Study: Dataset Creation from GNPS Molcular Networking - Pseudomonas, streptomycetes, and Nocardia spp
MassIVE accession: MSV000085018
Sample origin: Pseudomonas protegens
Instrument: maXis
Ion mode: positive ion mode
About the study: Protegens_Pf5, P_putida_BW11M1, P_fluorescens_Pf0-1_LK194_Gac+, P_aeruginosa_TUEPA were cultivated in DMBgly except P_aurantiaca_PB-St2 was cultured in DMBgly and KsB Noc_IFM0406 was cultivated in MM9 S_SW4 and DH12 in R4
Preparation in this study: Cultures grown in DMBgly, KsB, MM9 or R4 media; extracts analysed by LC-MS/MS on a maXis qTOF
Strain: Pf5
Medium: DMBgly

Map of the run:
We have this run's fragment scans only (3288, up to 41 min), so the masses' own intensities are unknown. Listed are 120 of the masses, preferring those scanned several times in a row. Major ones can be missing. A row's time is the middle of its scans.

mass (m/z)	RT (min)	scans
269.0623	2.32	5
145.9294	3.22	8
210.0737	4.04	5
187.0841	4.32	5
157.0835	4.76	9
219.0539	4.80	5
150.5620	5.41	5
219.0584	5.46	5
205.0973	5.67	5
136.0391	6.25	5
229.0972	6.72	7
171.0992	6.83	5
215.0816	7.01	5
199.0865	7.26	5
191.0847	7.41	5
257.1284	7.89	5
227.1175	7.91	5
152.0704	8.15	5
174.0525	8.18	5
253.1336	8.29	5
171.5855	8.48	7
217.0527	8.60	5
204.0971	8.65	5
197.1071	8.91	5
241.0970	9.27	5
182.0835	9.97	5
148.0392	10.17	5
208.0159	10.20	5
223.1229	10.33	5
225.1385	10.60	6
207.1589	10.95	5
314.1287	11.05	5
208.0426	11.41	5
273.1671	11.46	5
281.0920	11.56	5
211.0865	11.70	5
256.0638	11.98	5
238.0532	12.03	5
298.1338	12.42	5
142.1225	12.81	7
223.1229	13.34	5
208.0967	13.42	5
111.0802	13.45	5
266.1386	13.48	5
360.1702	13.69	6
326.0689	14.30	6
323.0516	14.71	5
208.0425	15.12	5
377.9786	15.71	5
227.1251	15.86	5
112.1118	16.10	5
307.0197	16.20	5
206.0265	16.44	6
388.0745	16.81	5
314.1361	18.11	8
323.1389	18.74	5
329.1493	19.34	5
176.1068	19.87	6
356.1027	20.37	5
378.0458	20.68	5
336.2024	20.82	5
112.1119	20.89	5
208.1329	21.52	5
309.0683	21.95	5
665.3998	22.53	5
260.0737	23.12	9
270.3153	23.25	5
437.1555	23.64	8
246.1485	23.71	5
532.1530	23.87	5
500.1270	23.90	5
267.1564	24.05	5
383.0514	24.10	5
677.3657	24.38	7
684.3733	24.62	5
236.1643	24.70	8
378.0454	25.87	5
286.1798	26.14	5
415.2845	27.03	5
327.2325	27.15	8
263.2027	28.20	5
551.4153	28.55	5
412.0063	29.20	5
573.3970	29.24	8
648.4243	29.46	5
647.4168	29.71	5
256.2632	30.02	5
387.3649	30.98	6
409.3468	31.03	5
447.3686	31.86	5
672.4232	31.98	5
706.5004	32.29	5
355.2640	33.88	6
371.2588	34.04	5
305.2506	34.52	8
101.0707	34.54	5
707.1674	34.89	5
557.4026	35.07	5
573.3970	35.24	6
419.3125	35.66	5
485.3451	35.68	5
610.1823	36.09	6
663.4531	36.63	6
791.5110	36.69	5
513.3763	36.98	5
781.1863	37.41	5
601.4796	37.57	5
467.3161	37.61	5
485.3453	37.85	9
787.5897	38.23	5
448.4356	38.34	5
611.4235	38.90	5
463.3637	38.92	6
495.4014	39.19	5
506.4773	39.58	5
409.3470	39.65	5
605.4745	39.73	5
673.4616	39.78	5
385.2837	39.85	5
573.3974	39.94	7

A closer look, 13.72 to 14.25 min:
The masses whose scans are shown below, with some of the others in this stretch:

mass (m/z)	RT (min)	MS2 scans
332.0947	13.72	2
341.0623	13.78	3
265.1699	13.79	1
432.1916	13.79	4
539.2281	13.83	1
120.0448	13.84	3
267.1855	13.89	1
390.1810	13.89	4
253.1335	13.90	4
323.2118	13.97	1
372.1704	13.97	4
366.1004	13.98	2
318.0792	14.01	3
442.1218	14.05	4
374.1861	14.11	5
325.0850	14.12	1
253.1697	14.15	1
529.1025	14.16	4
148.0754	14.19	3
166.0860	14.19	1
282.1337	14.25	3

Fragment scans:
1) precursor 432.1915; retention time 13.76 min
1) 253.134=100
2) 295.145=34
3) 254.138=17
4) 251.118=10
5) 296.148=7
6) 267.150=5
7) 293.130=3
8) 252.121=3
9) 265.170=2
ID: Candidate ion formulas, none certain: C20H31N3NaO4S+ 0.12. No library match.

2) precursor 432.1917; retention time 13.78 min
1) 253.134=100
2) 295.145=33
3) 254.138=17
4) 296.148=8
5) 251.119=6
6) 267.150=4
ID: Candidate ion formulas, none certain: C20H31N3NaO4S+ 0.14. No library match.

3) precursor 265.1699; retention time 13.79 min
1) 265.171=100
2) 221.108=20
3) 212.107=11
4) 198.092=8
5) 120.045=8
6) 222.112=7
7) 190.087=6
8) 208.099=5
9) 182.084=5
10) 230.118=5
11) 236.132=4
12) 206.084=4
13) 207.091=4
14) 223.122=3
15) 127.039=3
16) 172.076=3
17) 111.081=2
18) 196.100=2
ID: Ion formula probably C18H21N2+.

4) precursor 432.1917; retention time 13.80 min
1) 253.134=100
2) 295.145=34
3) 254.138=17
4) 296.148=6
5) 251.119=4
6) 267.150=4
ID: Candidate ion formulas, none certain: C20H31N3NaO4S+ 0.15. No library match.

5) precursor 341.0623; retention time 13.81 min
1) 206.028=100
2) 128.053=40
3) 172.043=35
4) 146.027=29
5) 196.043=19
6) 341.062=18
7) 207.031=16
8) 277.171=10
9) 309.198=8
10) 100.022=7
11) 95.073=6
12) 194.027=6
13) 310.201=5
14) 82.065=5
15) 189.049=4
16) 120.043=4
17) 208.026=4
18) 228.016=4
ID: Ion C14H17N2O4S2+, likely [M+H]+ of C14H16N2O4S2; structure open. Estimated probability 0.94. Class: Carboxylic acids and derivatives.
Peak formulas, by exact mass: m/z 82.065 C5H8N+; m/z 100.022 C4H6NS+; m/z 128.053 C6H10NS+; m/z 146.027 C5H8NO2S+; m/z 172.043 C7H10NO2S+; m/z 194.027 C9H8NO2S+; m/z 196.043 C9H10NO2S+; m/z 206.028 C10H8NO2S+; m/z 208.026 C10H10NS2+; m/z 228.016 C9H10NO2S2+; m/z 341.062 precursor

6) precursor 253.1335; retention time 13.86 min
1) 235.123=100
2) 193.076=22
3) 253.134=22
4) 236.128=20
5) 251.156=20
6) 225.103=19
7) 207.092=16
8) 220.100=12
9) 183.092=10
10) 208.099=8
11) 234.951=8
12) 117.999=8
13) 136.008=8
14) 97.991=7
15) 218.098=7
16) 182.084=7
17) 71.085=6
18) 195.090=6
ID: Ion formula C16H17N2O+; adduct and structure open. Estimated probability 0.98.
Peak formulas, by exact mass: m/z 71.085 C5H11+; m/z 183.092 C12H11N2+ (C4H6O lost); m/z 193.076 C13H9N2+ (C3H8O lost); m/z 207.092 C14H11N2+ (C2H6O lost); m/z 218.098 C16H12N+ (H2O + NH3 lost); m/z 220.100 C15H12N2+•; m/z 225.103 C14H13N2O+ (C2H4 lost); m/z 235.123 C16H15N2+ (H2O lost); m/z 253.134 precursor

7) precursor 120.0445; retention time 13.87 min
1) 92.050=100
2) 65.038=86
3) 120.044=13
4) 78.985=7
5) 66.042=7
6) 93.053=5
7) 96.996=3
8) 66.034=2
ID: Likely 2-Aminobenzoic acid, Nc1ccccc1C(=O)O or a close isomer (C7H7NO2, [M+H-H2O]+). Estimated probability 0.75.
Peak formulas, by exact mass: m/z 65.038 C5H5+ (C2HNO lost); m/z 92.050 C6H6N+ (CO lost); m/z 120.044 precursor
Possible structures for C7H7NO2 [M+H-H2O]+ (probability): 2-Aminobenzoic acid, Nc1ccccc1C(=O)O, p=47%; not listed, p=53%

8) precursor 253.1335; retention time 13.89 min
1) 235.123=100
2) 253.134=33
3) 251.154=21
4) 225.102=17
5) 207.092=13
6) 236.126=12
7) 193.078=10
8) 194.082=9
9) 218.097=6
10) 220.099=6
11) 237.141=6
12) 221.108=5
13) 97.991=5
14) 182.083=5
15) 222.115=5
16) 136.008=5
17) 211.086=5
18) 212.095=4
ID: Ion C16H17N2O+, likely [M+H]+ of C16H16N2O; structure open. Estimated probability 0.90.
Peak formulas, by exact mass: m/z 207.092 C14H11N2+ (C2H6O lost); m/z 218.097 C16H12N+ (H2O + NH3 lost); m/z 221.108 C15H13N2+ (CH4O lost); m/z 225.102 C14H13N2O+ (C2H4 lost); m/z 235.123 C16H15N2+ (H2O lost); m/z 253.134 precursor

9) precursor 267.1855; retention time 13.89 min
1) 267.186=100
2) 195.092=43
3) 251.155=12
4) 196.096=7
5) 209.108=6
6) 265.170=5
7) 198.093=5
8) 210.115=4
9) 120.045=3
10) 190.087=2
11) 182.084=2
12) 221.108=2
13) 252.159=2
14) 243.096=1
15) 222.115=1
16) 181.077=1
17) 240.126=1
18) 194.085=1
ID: Ion C18H23N2+, likely [M+H]+ of C18H22N2; structure open. Estimated probability 0.80.
Peak formulas, by exact mass: m/z 195.092 C13H11N2+ (C5H12 lost); m/z 209.108 C14H13N2+ (C4H10 lost); m/z 251.155 C17H19N2+ (CH4 lost); m/z 267.186 precursor

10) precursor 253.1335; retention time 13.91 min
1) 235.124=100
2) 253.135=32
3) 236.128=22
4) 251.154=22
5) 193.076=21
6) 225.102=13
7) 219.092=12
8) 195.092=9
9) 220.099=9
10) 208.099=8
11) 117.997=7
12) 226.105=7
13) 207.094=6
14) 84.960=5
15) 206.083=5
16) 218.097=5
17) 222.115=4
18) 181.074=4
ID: Ion C16H17N2O+, likely [M+H]+ of C16H16N2O; structure open. Estimated probability 0.91.
Peak formulas, by exact mass: m/z 193.076 C13H9N2+ (C3H8O lost); m/z 195.092 C13H11N2+ (C3H6O lost); m/z 218.097 C16H12N+ (H2O + NH3 lost); m/z 219.092 C15H11N2+; m/z 225.102 C14H13N2O+ (C2H4 lost); m/z 235.124 C16H15N2+ (H2O lost); m/z 253.135 precursor

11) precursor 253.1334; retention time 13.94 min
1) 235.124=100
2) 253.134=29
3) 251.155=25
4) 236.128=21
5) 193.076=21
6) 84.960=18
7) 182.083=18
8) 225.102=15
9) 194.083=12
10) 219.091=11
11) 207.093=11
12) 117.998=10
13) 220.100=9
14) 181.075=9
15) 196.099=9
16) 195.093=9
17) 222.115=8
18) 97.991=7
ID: Ion C16H17N2O+, likely [M+H]+ of C16H16N2O; structure open. Estimated probability 0.89.
Peak formulas, by exact mass: m/z 181.075 C12H9N2+ (C4H8O lost); m/z 182.083 C12H10N2+•; m/z 193.076 C13H9N2+ (C3H8O lost); m/z 194.083 C13H10N2+•; m/z 207.093 C14H11N2+ (C2H6O lost); m/z 219.091 C15H11N2+; m/z 225.102 C14H13N2O+ (C2H4 lost); m/z 235.124 C16H15N2+ (H2O lost); m/z 253.134 precursor

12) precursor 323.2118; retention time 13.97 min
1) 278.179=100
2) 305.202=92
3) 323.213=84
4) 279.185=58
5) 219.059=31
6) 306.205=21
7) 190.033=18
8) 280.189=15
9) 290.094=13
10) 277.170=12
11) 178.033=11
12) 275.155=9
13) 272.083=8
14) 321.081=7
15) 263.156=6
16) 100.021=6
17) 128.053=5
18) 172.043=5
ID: Ion C21H27N2O+, likely [M+H]+ of C21H26N2O; structure open. Estimated probability 0.81.
Peak formulas, by exact mass: m/z 263.156 C18H19N2+ (C3H8O lost); m/z 275.155 C19H19N2+; m/z 277.170 C19H21N2+ (C2H6O lost); m/z 278.179 C19H22N2+•; m/z 305.202 C21H25N2+ (H2O lost); m/z 323.213 precursor

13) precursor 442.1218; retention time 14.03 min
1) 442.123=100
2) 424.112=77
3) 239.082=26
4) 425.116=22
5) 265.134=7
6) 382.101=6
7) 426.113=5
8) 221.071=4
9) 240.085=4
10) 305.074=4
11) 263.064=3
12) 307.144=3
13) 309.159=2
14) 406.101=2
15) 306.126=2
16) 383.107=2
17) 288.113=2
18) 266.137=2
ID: Mass differences fit H2O to 424.112. Candidate ion formulas, none certain: C25H20N3O3S+ 0.61. If right, neutral C25H19N3O3S, [M+H]+. If C25H20N3O3S+: fragments: 424.112 C25H18N3O2S+, 382.101 C23H16N3OS+, 305.074 C18H13N2OS+, 239.082 C14H11N2O2+, 221.071 C14H9N2O+. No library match.

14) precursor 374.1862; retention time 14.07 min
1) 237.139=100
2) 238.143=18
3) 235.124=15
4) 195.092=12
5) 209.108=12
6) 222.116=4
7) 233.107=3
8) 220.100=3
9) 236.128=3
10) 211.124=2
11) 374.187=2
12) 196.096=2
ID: Ion formula probably C23H24N3O2+. Estimated probability 0.56.
Peak formulas, by exact mass: m/z 195.092 C13H11N2+; m/z 209.108 C14H13N2+; m/z 235.124 C16H15N2+; m/z 237.139 C16H17N2+; m/z 374.187 precursor

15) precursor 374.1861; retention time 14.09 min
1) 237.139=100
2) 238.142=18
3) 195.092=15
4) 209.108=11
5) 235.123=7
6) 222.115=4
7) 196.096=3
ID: Ion formula probably C23H24N3O2+. Estimated probability 0.56.
Peak formulas, by exact mass: m/z 195.092 C13H11N2+; m/z 209.108 C14H13N2+; m/z 235.123 C16H15N2+; m/z 237.139 C16H17N2+

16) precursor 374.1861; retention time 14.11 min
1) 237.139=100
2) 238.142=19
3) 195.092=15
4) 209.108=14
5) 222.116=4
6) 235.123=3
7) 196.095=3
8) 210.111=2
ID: Ion formula probably C23H24N3O2+. Estimated probability 0.56.
Peak formulas, by exact mass: m/z 195.092 C13H11N2+; m/z 209.108 C14H13N2+; m/z 237.139 C16H17N2+

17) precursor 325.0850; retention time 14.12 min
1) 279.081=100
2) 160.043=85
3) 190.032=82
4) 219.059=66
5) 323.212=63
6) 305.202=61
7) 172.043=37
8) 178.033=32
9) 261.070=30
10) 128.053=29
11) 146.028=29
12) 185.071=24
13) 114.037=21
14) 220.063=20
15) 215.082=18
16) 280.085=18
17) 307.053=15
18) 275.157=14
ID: Ion formula probably C14H17N2O5S+. Estimated probability 0.64.
Peak formulas, by exact mass: m/z 114.037 C5H8NS+; m/z 128.053 C6H10NS+; m/z 146.028 C5H8NO2S+; m/z 160.043 C6H10NO2S+; m/z 172.043 C7H10NO2S+; m/z 178.033 C9H8NOS+; m/z 185.071 C11H9N2O+; m/z 190.032 C10H8NOS+; m/z 215.082 C12H11N2O2+; m/z 219.059 C11H11N2OS+; m/z 261.070 C13H13N2O2S+ (CH2O2 + H2O lost); m/z 279.081 C13H15N2O3S+ (CH2O2 lost)

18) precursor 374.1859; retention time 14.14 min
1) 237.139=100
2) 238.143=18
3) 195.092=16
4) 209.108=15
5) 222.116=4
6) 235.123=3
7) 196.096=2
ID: Ion formula probably C23H24N3O2+. Estimated probability 0.56.
Peak formulas, by exact mass: m/z 195.092 C13H11N2+; m/z 209.108 C14H13N2+; m/z 237.139 C16H17N2+

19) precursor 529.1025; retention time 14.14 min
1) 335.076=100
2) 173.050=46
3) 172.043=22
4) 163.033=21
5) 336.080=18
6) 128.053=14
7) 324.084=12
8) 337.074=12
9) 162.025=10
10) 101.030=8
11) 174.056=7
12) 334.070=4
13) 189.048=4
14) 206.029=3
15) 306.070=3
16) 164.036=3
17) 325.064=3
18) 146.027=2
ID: Ion formula probably C24H25N4O4S3+. Another ion of the same compound would help confirm this. Estimated probability 0.54.
Peak formulas, by exact mass: m/z 128.053 C6H10NS+; m/z 163.033 C8H7N2S+; m/z 172.043 C7H10NO2S+; m/z 334.070 C23H12NS+

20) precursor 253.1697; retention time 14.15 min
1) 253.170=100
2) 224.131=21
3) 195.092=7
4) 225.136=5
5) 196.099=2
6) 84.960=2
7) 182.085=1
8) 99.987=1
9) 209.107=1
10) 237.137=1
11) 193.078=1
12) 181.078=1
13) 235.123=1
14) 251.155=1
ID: Ion C17H21N2+, likely [M+H]+ of C17H20N2; structure open. Estimated probability 0.93.
Peak formulas, by exact mass: m/z 195.092 C13H11N2+ (C4H10 lost); m/z 196.099 C13H12N2+•; m/z 209.107 C14H13N2+ (C3H8 lost); m/z 224.131 C15H16N2+•; m/z 253.170 precursor
Possible structures (probability): 4-(4-dimethylaminostyryl)-1-ethylpyridinium, CC[n+]1ccc(C=Cc2ccc(N(C)C)cc2)cc1 as [M]+, p=17%; 9-ethyl-1-(2-methylpropyl)pyrido[3,4-b]indole, CCn1c2ccccc2c2ccnc(CC(C)C)c21 as [M+H]+, p=14%; 2-(4-dimethylaminostyryl)-1-ethylpyridinium, CC[n+]1ccccc1C=Cc1ccc(N(C)C)cc1 as [M]+, p=5%; not listed, p=64%

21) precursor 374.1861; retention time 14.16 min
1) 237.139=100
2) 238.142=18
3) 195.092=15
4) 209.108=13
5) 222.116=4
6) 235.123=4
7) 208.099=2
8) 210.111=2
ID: Ion formula probably C23H24N3O2+. Estimated probability 0.56.
Peak formulas, by exact mass: m/z 195.092 C13H11N2+; m/z 209.108 C14H13N2+; m/z 237.139 C16H17N2+

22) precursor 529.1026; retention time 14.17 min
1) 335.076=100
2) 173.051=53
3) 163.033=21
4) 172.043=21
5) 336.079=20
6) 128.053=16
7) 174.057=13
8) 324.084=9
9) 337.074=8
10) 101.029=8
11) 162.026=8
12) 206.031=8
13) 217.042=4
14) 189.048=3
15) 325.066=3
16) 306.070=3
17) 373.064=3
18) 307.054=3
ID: Ion formula probably C24H25N4O4S3+. Another ion of the same compound would help confirm this. Estimated probability 0.63.
Peak formulas, by exact mass: m/z 128.053 C6H10NS+; m/z 163.033 C8H7N2S+; m/z 172.043 C7H10NO2S+; m/z 206.031 C7H12NO2S2+

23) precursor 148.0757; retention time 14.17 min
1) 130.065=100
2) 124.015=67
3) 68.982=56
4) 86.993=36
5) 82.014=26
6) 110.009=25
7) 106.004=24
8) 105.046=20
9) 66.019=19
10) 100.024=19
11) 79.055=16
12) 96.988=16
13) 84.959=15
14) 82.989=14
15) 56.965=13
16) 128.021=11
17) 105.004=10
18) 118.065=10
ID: Ion C9H10NO+, likely [M+H]+ of C9H9NO; structure open. Some main peaks are unassigned, so the spectrum may be mixed.

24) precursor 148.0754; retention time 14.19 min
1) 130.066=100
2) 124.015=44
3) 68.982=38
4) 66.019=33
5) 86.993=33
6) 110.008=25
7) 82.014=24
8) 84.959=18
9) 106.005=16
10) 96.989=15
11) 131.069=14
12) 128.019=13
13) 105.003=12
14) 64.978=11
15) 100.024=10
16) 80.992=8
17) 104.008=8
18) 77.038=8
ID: Ion C9H10NO+, likely [M+H]+ of C9H9NO; structure open. Some main peaks are unassigned, so the spectrum may be mixed.

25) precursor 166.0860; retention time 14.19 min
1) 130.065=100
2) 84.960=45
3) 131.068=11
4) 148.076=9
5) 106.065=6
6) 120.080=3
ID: Ion formula C9H12NO2+; adduct and structure open. Another ion of the same compound would help confirm this. Estimated probability 0.97.
Peak formulas, by exact mass: m/z 106.065 C7H8N+ (C2H4O2 lost); m/z 130.065 C9H8N+ (2 H2O lost); m/z 148.076 C9H10NO+ (H2O lost)

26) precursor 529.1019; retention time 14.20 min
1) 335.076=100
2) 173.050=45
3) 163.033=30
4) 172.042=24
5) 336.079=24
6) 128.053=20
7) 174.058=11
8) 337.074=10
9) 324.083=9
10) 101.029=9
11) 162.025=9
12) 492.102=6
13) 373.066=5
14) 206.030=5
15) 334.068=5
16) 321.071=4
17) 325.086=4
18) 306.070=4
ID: Ion formula probably C24H25N4O4S3+. Another ion of the same compound would help confirm this. Estimated probability 0.65.
Peak formulas, by exact mass: m/z 128.053 C6H10NS+; m/z 163.033 C8H7N2S+; m/z 172.042 C7H10NO2S+; m/z 173.050 C5H9N4OS+; m/z 174.058 C7H12NO2S+; m/z 206.030 C7H12NO2S2+; m/z 373.066 C21H13N2O3S+

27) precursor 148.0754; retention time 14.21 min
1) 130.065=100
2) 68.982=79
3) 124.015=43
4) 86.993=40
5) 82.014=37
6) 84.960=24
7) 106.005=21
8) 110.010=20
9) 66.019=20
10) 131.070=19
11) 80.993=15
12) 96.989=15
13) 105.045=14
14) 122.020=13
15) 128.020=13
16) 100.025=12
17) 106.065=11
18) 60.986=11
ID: Ion C9H10NO+, likely [M+H]+ of C9H9NO; structure open. Some main peaks are unassigned, so the spectrum may be mixed.

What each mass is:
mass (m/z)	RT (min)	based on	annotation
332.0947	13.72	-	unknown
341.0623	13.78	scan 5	probably C14H16N2O4S2 [M+H]+
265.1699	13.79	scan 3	tentatively C18H21N2+
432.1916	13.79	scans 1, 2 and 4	unknown
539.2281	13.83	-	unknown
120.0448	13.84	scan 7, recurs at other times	likely 2-Aminobenzoic acid or an isomer, C7H7NO2 [M+H-H2O]+ (perhaps background, or a peak's tail)
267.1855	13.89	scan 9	probably C18H22N2 [M+H]+
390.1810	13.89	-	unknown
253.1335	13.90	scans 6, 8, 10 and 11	probably C16H16N2O [M+H]+
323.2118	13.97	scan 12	probably C21H26N2O [M+H]+
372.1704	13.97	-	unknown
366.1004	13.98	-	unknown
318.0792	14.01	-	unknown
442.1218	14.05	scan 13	unknown
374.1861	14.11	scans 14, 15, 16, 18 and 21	tentatively C23H24N3O2+
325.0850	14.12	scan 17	tentatively C14H17N2O5S+
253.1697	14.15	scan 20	probably C17H20N2 [M+H]+
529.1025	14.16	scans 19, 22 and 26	tentatively C24H25N4O4S3+
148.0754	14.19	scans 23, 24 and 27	probably C9H9NO [M+H]+ (the spectrum may be mixed)
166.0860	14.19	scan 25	probably C9H12NO2+
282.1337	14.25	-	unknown